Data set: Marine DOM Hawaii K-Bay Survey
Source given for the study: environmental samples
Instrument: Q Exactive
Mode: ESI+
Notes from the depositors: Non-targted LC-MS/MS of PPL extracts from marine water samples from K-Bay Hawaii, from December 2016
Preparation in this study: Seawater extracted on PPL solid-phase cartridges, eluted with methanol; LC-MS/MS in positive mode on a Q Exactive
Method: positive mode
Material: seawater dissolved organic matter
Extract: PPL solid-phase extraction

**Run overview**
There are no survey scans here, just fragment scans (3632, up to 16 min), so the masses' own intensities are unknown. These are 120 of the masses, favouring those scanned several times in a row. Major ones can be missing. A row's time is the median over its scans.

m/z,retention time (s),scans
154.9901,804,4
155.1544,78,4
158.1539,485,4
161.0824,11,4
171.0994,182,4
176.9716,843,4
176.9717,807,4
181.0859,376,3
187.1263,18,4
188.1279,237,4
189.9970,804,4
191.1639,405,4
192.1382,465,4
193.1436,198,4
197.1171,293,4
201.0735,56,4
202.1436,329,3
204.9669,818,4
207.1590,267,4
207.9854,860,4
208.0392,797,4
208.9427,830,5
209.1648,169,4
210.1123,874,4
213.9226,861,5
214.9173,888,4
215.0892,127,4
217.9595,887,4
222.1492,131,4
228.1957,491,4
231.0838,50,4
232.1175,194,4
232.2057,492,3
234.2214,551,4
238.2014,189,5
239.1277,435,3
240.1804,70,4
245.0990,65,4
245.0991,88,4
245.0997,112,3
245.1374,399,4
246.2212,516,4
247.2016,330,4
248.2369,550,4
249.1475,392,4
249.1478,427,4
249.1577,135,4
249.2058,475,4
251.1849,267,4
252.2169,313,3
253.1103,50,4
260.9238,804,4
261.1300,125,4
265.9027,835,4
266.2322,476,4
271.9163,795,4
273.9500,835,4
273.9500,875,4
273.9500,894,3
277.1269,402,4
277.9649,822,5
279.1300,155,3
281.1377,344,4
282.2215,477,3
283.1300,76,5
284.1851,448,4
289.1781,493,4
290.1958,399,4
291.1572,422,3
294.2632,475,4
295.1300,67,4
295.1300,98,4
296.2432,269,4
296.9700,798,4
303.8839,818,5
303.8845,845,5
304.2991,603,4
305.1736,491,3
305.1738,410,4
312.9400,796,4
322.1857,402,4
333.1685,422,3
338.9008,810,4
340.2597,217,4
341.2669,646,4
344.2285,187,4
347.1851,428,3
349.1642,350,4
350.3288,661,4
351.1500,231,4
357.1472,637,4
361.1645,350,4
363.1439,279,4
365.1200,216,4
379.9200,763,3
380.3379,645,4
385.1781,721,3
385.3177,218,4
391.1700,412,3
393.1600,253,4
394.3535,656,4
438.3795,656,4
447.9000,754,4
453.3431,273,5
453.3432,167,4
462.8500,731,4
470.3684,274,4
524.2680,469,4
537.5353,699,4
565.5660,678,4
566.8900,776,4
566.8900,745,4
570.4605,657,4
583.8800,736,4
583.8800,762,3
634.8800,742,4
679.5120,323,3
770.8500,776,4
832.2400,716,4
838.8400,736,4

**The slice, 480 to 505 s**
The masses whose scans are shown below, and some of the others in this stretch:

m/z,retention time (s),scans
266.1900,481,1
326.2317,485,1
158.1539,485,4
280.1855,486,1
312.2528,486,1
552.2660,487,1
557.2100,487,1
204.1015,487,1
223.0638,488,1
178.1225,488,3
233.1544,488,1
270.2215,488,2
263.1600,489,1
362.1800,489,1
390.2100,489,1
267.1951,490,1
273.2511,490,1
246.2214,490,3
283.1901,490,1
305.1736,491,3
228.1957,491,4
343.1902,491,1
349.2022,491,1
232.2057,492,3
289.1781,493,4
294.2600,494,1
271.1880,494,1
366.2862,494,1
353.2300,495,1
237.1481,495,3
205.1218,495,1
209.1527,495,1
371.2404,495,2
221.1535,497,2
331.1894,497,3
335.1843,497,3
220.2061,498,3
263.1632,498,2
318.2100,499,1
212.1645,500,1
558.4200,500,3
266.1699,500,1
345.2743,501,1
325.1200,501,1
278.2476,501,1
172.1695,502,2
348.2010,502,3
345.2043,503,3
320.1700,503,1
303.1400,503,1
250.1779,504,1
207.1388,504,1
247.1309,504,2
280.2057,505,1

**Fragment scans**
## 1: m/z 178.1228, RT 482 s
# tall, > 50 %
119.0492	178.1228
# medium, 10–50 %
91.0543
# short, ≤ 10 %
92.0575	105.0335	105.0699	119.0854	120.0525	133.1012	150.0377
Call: The ion is C11H16NO+.
Peak assignments: 91.0543 C7H7+ (C4H9NO lost); 119.0492 C8H7O+ (C3H9N lost); 133.1012 C10H13+ (CH3NO lost); 178.1228 C11H16NO+ (precursor)

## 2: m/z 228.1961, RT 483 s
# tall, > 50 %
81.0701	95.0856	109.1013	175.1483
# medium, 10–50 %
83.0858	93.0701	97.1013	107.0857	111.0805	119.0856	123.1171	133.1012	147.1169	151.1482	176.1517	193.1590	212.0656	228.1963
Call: The ion is C13H26NO2+.
Peak assignments: 81.0701 C6H9+; 83.0858 C6H11+; 93.0701 C7H9+; 95.0856 C7H11+; 97.1013 C7H13+; 107.0857 C8H11+; 109.1013 C8H13+; 111.0805 C7H11O+; 119.0856 C9H11+; 123.1171 C9H15+; 133.1012 C10H13+; 147.1169 C11H15+; 151.1482 C11H19+ (C2H7NO2 lost); 175.1483 C13H19+ (2 H2O + NH3 lost); 193.1590 C13H21O+ (H2O + NH3 lost); 228.1963 C13H26NO2+ (precursor)

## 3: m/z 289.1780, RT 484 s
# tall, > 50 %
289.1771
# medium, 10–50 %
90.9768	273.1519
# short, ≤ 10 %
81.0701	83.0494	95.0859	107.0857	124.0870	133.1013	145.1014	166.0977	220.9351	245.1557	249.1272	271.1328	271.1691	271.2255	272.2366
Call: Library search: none. No confident formula. Precursor loses H2O to 271.1691. Small ions: 145.1014 C11H13+, 133.1013 C10H13+, 107.0857 C8H11+, 95.0859 C7H11+, 81.0701 C6H9+.

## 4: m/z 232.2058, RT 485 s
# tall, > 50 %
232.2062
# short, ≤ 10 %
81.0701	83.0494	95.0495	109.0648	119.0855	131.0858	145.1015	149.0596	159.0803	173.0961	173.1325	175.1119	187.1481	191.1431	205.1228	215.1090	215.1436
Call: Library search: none. No confident formula. Precursor loses C2H7N to 187.1481, C3H9N to 173.1325. Small ions: 173.1325 C13H17+, 145.1015 C11H13+, 131.0858 C10H11+, 119.0855 C9H11+, 81.0701 C6H9+.

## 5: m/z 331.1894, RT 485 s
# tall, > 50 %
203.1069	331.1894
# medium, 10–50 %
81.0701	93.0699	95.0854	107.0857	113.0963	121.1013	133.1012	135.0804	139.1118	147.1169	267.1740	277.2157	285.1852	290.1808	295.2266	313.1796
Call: The ion is C20H27O4+.
Peak assignments: 81.0701 C6H9+; 93.0699 C7H9+; 95.0854 C7H11+; 107.0857 C8H11+; 113.0963 C7H13O+; 121.1013 C9H13+; 133.1012 C10H13+; 135.0804 C9H11O+; 139.1118 C9H15O+; 147.1169 C11H15+; 203.1069 C13H15O2+; 267.1740 C19H23O+ (CH2O2 + H2O lost); 285.1852 C19H25O2+ (CH2O2 lost); 313.1796 C20H25O3+ (H2O lost); 331.1894 C20H27O4+ (precursor)

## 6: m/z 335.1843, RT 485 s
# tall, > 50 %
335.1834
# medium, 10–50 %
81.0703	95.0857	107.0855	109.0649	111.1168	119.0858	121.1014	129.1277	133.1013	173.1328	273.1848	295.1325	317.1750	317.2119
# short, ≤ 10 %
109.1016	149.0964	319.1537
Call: Ion C19H27O5+, likely [M+H]+ of C19H26O5; structure open.
Peak assignments: 81.0703 C6H9+; 95.0857 C7H11+; 107.0855 C8H11+; 109.0649 C7H9O+; 109.1016 C8H13+; 111.1168 C8H15+; 119.0858 C9H11+; 121.1014 C9H13+; 129.1277 C8H17O+; 133.1013 C10H13+; 149.0964 C10H13O+; 173.1328 C13H17+; 273.1848 C18H25O2+ (CH2O3 lost); 317.1750 C19H25O4+ (H2O lost); 319.1537 C18H23O5+ (CH4 lost); 335.1834 C19H27O5+ (precursor)

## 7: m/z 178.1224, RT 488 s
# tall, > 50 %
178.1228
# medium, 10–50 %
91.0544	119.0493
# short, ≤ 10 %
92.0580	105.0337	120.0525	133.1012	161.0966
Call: The ion is C11H16NO+.
Peak assignments: 91.0544 C7H7+ (C4H9NO lost); 105.0337 C7H5O+ (C4H11N lost); 119.0493 C8H7O+ (C3H9N lost); 178.1228 C11H16NO+ (precursor)

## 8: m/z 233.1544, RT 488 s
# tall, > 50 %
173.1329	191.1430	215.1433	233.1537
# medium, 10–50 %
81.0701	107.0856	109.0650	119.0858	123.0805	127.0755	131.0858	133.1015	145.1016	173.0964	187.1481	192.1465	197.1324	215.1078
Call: The ion is C15H21O2+.
Peak assignments: 81.0701 C6H9+; 107.0856 C8H11+; 109.0650 C7H9O+; 119.0858 C9H11+; 123.0805 C8H11O+; 127.0755 C7H11O2+; 131.0858 C10H11+; 133.1015 C10H13+; 145.1016 C11H13+ (C4H8O2 lost); 173.0964 C12H13O+ (C3H8O lost); 173.1329 C13H17+ (C2H4O2 lost); 187.1481 C14H19+ (CH2O2 lost); 191.1430 C13H19O+ (C2H2O lost); 197.1324 C15H17+ (2 H2O lost); 215.1433 C15H19O+ (H2O lost); 233.1537 C15H21O2+ (precursor)

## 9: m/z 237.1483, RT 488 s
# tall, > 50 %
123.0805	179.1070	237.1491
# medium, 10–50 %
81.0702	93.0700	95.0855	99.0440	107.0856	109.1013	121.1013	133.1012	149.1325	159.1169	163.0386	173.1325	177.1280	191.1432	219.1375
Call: The ion is C14H21O3+.
Peak assignments: 81.0702 C6H9+; 93.0700 C7H9+; 95.0855 C7H11+; 99.0440 C5H7O2+; 107.0856 C8H11+; 109.1013 C8H13+; 121.1013 C9H13+; 123.0805 C8H11O+; 133.1012 C10H13+; 149.1325 C11H17+ (C3H4O3 lost); 159.1169 C12H15+ (C2H6O3 lost); 173.1325 C13H17+ (CH2O2 + H2O lost); 177.1280 C12H17O+ (C2H4O2 lost); 179.1070 C11H15O2+ (C3H6O lost); 191.1432 C13H19O+ (CH2O2 lost); 219.1375 C14H19O2+ (H2O lost); 237.1491 C14H21O3+ (precursor)
Possible structures for C14H20O3 [M+H]+ (probability): 19% CC(=O)C=C(C)C12OOC(C=C1C)CC2(C)C; 5% CC(=O)C=C(C)C12OC1(C)C1OC1CC2(C)C; 76% something else

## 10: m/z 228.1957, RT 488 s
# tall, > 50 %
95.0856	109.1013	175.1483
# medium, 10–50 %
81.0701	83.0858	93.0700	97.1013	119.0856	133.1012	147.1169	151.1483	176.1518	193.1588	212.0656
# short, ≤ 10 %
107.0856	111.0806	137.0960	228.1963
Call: The ion is C13H26NO2+.
Peak assignments: 81.0701 C6H9+; 83.0858 C6H11+; 93.0700 C7H9+; 95.0856 C7H11+; 97.1013 C7H13+; 107.0856 C8H11+; 109.1013 C8H13+; 111.0806 C7H11O+; 119.0856 C9H11+; 133.1012 C10H13+; 147.1169 C11H15+; 151.1483 C11H19+ (C2H7NO2 lost); 175.1483 C13H19+ (2 H2O + NH3 lost); 193.1588 C13H21O+ (H2O + NH3 lost); 228.1963 C13H26NO2+ (precursor)

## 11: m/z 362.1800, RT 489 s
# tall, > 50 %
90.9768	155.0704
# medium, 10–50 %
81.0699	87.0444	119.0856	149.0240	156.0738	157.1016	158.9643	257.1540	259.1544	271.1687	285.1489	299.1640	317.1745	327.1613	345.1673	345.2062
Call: Ion C16H28NO8+, likely [M+NH4]+ of C16H24O8; structure open. This scan alone may not settle the call.
Peak assignments: 81.0699 C6H9+; 87.0444 C4H7O2+; 119.0856 C9H11+; 149.0240 C8H5O3+; 155.0704 C8H11O3+; 157.1016 C12H13+; 259.1544 C13H23O5+
Possible structures for C16H24O8 [M+NH4]+ (probability): 47% CC1CC(=O)OC(C)CC(=O)OC(C)CC(=O)OC(C)CC(=O)O1; 53% something else

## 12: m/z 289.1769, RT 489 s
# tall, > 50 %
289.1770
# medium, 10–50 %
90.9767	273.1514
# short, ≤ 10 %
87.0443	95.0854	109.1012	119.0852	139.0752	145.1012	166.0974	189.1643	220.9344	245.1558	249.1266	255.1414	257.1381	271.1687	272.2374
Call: The ion is C16H26NaO3+. This ion alone may not settle the call.

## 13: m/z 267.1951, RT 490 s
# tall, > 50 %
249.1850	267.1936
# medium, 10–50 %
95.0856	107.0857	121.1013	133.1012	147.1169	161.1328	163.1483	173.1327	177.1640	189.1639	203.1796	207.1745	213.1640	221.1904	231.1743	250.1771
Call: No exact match. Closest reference: 12,15-dihydroxy-7-methyl-8-oxabicyclo[11.3.0]hexadeca-2,10-dien-9-one, CC1CCCC=CC2CC(O)CC2C(O)C=CC(=O)O1 ([M+H-H2O]+ 263.1642), shifted by +4.0313 (+H4). That gives C16H27O3+. The link is tentative.
Peak assignments: 95.0856 C7H11+; 107.0857 C8H11+; 121.1013 C9H13+; 133.1012 C10H13+; 147.1169 C11H15+; 161.1328 C12H17+; 163.1483 C12H19+; 173.1327 C13H17+; 177.1640 C13H21+ (C3H6O3 lost); 189.1639 C14H21+ (C2H6O3 lost); 203.1796 C15H23+ (CH2O2 + H2O lost); 207.1745 C14H23O+ (C2H4O2 lost); 213.1640 C16H21+ (3 H2O lost); 221.1904 C15H25O+ (CH2O2 lost); 231.1743 C16H23O+ (2 H2O lost); 249.1850 C16H25O2+ (H2O lost); 267.1936 C16H27O3+ (precursor)

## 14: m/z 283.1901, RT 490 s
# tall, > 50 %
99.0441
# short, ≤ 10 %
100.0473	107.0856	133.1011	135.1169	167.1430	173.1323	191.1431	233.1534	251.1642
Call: Ion C16H27O4+, likely [M+H]+ of C16H26O4; structure open.
Peak assignments: 99.0441 C5H7O2+; 133.1011 C10H13+; 135.1169 C10H15+; 167.1430 C11H19O+; 173.1323 C13H17+; 191.1431 C13H19O+ (C3H8O3 lost)

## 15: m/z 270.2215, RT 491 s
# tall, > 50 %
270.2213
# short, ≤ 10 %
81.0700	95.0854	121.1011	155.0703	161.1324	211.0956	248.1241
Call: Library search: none. No confident formula. Small ions: 161.1324 C12H17+, 121.1011 C9H13+, 95.0854 C7H11+, 81.0700 C6H9+.

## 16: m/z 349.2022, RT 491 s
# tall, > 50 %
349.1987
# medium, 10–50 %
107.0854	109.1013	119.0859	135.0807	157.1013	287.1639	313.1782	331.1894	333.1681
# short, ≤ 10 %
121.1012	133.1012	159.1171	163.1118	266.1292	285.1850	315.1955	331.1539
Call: Ion C20H29O5+, likely [M+H]+ of C20H28O5; structure open.
Peak assignments: 107.0854 C8H11+; 109.1013 C8H13+; 119.0859 C9H11+; 121.1012 C9H13+; 133.1012 C10H13+; 135.0807 C9H11O+; 157.1013 C12H13+; 159.1171 C12H15+; 163.1118 C11H15O+; 266.1292 C18H18O2+•; 285.1850 C19H25O2+ (CH2O2 + H2O lost); 287.1639 C18H23O3+ (C2H6O2 lost); 313.1782 C20H25O3+ (2 H2O lost); 331.1894 C20H27O4+ (H2O lost); 333.1681 C19H25O5+ (CH4 lost); 349.1987 C20H29O5+ (precursor)

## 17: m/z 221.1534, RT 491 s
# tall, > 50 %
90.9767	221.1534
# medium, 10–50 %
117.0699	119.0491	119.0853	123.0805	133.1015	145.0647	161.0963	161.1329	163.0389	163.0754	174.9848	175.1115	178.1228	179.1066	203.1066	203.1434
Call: The ion is C14H21O2+.
Peak assignments: 117.0699 C9H9+; 119.0491 C8H7O+; 119.0853 C9H11+; 123.0805 C8H11O+ (C6H10O lost); 133.1015 C10H13+ (C4H8O2 lost); 161.0963 C11H13O+ (C3H8O lost); 161.1329 C12H17+ (C2H4O2 lost); 163.0754 C10H11O2+ (C4H10 lost); 175.1115 C12H15O+ (C2H6O lost); 179.1066 C11H15O2+ (C3H6 lost); 203.1434 C14H19O+ (H2O lost); 221.1534 C14H21O2+ (precursor)

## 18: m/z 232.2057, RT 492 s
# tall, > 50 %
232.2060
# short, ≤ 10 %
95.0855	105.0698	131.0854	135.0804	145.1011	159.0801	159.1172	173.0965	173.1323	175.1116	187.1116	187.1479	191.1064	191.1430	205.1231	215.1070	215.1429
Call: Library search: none. No confident formula. Precursor loses C2H7N to 187.1479, C3H9N to 173.1323. Small ions: 173.1323 C13H17+, 159.1172 C12H15+, 145.1011 C11H13+, 131.0854 C10H11+, 105.0698 C8H9+, 95.0855 C7H11+.

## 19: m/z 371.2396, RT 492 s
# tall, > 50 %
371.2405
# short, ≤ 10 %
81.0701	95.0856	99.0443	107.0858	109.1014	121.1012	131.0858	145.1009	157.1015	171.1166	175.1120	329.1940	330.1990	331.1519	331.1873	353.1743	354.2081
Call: Ion C18H36NaO6+, likely [M+Na]+ of C18H36O6; structure open. This ion alone may not settle the call.
Peak assignments: 81.0701 C6H9+; 95.0856 C7H11+; 99.0443 C5H7O2+; 107.0858 C8H11+; 109.1014 C8H13+; 121.1012 C9H13+; 131.0858 C10H11+; 145.1009 C11H13+; 157.1015 C12H13+; 171.1166 C13H15+; 175.1120 C12H15O+; 329.1940 C15H30NaO6+ (C3H6 lost); 371.2405 C18H36NaO6+ (precursor)

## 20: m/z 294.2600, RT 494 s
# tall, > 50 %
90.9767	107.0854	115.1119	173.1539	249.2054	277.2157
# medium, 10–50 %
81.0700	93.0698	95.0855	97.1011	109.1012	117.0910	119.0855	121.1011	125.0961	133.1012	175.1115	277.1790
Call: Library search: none. No confident formula. Small ions: 93.0698 C7H9+, 81.0700 C6H9+.

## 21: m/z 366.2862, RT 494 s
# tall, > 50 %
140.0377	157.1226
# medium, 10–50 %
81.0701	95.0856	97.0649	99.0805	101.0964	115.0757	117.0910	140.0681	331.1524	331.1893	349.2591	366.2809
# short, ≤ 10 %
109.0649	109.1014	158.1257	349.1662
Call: Elutes with scan 19, and the two masses fit one molecule, C18H36O6, as [M+Na]+ there and [M+NH4]+ here. So this ion is probably C18H40NO6+.
Peak assignments: 81.0701 C6H9+; 95.0856 C7H11+; 97.0649 C6H9O+; 99.0805 C6H11O+; 101.0964 C6H13O+; 109.0649 C7H9O+; 109.1014 C8H13+; 115.0757 C6H11O2+; 117.0910 C6H13O2+; 157.1226 C9H17O2+; 349.2591 C18H37O6+ (NH3 lost); 366.2809 C18H40NO6+ (precursor)

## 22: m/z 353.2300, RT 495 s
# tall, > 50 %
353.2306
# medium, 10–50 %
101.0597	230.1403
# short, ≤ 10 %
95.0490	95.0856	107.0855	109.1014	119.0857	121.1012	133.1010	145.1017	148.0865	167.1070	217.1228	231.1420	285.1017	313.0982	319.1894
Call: Tentative composition C20H33O5+. This scan alone may not settle the call.
Peak assignments: 95.0490 C6H7O+; 95.0856 C7H11+; 101.0597 C5H9O2+; 107.0855 C8H11+; 109.1014 C8H13+; 119.0857 C9H11+; 121.1012 C9H13+; 133.1010 C10H13+; 145.1017 C11H13+; 167.1070 C10H15O2+; 319.1894 C19H27O4+; 353.2306 C20H33O5+ (precursor)

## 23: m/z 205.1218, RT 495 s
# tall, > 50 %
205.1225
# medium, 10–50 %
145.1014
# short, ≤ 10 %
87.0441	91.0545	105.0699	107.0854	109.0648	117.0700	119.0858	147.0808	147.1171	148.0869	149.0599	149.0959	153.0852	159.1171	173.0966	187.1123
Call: The ion is C13H17O2+.
Peak assignments: 87.0441 C4H7O2+; 91.0545 C7H7+; 105.0699 C8H9+; 107.0854 C8H11+ (C5H6O2 lost); 109.0648 C7H9O+ (C6H8O lost); 117.0700 C9H9+ (C4H8O2 lost); 119.0858 C9H11+ (C4H6O2 lost); 145.1014 C11H13+ (C2H4O2 lost); 147.0808 C10H11O+ (C3H6O lost); 147.1171 C11H15+ (C2H2O2 lost); 149.0599 C9H9O2+ (C4H8 lost); 149.0959 C10H13O+ (C3H4O lost); 159.1171 C12H15+ (CH2O2 lost); 173.0966 C12H13O+ (CH4O lost); 187.1123 C13H15O+ (H2O lost); 205.1225 C13H17O2+ (precursor)

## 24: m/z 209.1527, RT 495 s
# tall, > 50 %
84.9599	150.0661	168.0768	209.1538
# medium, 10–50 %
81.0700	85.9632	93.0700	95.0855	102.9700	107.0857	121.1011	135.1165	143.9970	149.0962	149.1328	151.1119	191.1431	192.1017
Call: The ion is C13H21O2+.
Peak assignments: 81.0700 C6H9+; 93.0700 C7H9+; 95.0855 C7H11+; 107.0857 C8H11+; 121.1011 C9H13+ (C4H8O2 lost); 135.1165 C10H15+ (C3H6O2 lost); 149.0962 C10H13O+ (C3H8O lost); 149.1328 C11H17+ (C2H4O2 lost); 151.1119 C10H15O+ (C3H6O lost); 191.1431 C13H19O+ (H2O lost); 209.1538 C13H21O2+ (precursor)

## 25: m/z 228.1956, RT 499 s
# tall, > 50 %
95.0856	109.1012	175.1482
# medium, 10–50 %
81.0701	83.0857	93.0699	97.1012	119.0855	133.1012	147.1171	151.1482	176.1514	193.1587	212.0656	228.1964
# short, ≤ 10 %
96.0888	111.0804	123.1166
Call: The ion is C13H26NO2+.
Peak assignments: 81.0701 C6H9+; 83.0857 C6H11+; 93.0699 C7H9+; 95.0856 C7H11+; 97.1012 C7H13+; 109.1012 C8H13+; 111.0804 C7H11O+; 119.0855 C9H11+; 123.1166 C9H15+; 133.1012 C10H13+; 147.1171 C11H15+; 151.1482 C11H19+ (C2H7NO2 lost); 175.1482 C13H19+ (2 H2O + NH3 lost); 193.1587 C13H21O+ (H2O + NH3 lost); 228.1964 C13H26NO2+ (precursor)

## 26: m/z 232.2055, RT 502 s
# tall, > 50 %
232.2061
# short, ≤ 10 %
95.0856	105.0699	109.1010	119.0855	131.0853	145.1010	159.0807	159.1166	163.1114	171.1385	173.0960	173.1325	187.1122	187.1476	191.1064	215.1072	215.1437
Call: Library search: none. No confident formula. Precursor loses C2H7N to 187.1476, C3H9N to 173.1325. Small ions: 173.1325 C13H17+, 159.1166 C12H15+, 145.1010 C11H13+, 131.0853 C10H11+, 119.0855 C9H11+, 109.1010 C8H13+, 105.0699 C8H9+, 95.0856 C7H11+.

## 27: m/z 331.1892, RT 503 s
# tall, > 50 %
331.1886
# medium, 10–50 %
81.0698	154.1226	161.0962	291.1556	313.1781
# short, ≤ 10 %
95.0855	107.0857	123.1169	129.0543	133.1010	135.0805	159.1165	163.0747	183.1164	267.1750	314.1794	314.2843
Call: The ion is C20H27O4+. This scan alone may not settle the call.
Peak assignments: 81.0698 C6H9+; 95.0855 C7H11+; 107.0857 C8H11+; 123.1169 C9H15+; 129.0543 C6H9O3+; 133.1010 C10H13+; 135.0805 C9H11O+; 159.1165 C12H15+; 161.0962 C11H13O+; 163.0747 C10H11O2+; 183.1164 C14H15+; 267.1750 C19H23O+ (CH2O2 + H2O lost); 313.1781 C20H25O3+ (H2O lost); 331.1886 C20H27O4+ (precursor)

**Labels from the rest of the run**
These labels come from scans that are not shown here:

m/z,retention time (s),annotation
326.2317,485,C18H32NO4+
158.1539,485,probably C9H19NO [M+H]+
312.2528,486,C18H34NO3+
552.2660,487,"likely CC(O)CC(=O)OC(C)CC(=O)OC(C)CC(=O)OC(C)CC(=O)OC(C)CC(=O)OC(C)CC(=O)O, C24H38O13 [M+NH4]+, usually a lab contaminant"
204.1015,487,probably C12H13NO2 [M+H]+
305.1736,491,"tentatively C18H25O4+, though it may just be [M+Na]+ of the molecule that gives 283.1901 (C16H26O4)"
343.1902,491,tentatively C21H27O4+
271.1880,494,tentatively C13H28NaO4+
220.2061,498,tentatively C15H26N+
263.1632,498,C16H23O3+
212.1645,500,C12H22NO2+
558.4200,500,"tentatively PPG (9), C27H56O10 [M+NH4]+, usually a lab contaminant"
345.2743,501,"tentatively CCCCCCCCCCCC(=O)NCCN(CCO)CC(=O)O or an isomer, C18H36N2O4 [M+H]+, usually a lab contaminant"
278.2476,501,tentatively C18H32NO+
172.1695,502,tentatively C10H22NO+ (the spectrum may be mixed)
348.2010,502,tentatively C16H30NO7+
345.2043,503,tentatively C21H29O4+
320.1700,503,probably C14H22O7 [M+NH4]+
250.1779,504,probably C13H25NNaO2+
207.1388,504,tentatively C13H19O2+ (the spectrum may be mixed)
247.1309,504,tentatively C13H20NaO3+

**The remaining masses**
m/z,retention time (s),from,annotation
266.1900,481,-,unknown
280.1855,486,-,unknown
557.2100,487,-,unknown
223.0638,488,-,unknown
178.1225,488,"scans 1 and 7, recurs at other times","C11H16NO+ (perhaps background, or a peak's tail)"
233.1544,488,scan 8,C15H21O2+
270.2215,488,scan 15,unknown
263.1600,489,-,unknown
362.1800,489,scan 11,probably C16H24O8 [M+NH4]+
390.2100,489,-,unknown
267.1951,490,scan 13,C16H27O3+
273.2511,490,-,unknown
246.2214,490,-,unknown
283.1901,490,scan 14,probably C16H26O4 [M+H]+
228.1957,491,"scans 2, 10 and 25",C13H26NO2+
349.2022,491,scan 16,probably C20H28O5 [M+H]+
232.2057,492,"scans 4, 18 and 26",unknown
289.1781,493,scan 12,probably C16H26NaO3+
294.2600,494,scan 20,unknown
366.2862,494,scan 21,probably C18H36O6 [M+NH4]+
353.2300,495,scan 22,tentatively C20H33O5+
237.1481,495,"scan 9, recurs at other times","C14H21O3+ (perhaps background, or a peak's tail)"
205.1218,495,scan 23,C13H17O2+
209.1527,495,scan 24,C13H21O2+
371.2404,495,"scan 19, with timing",probably [M+Na]+ of the molecule that gives 366.2862 (C18H36O6)
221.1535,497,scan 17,C14H21O2+
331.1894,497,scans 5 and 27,C20H27O4+
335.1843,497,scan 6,probably C19H26O5 [M+H]+
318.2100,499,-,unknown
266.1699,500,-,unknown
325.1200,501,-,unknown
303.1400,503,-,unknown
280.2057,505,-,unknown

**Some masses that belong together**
- At 494 s, 2 masses probably come from one molecule, C18H36O6: 366.2862 [M+NH4]+ and 371.2404 [M+Na]+.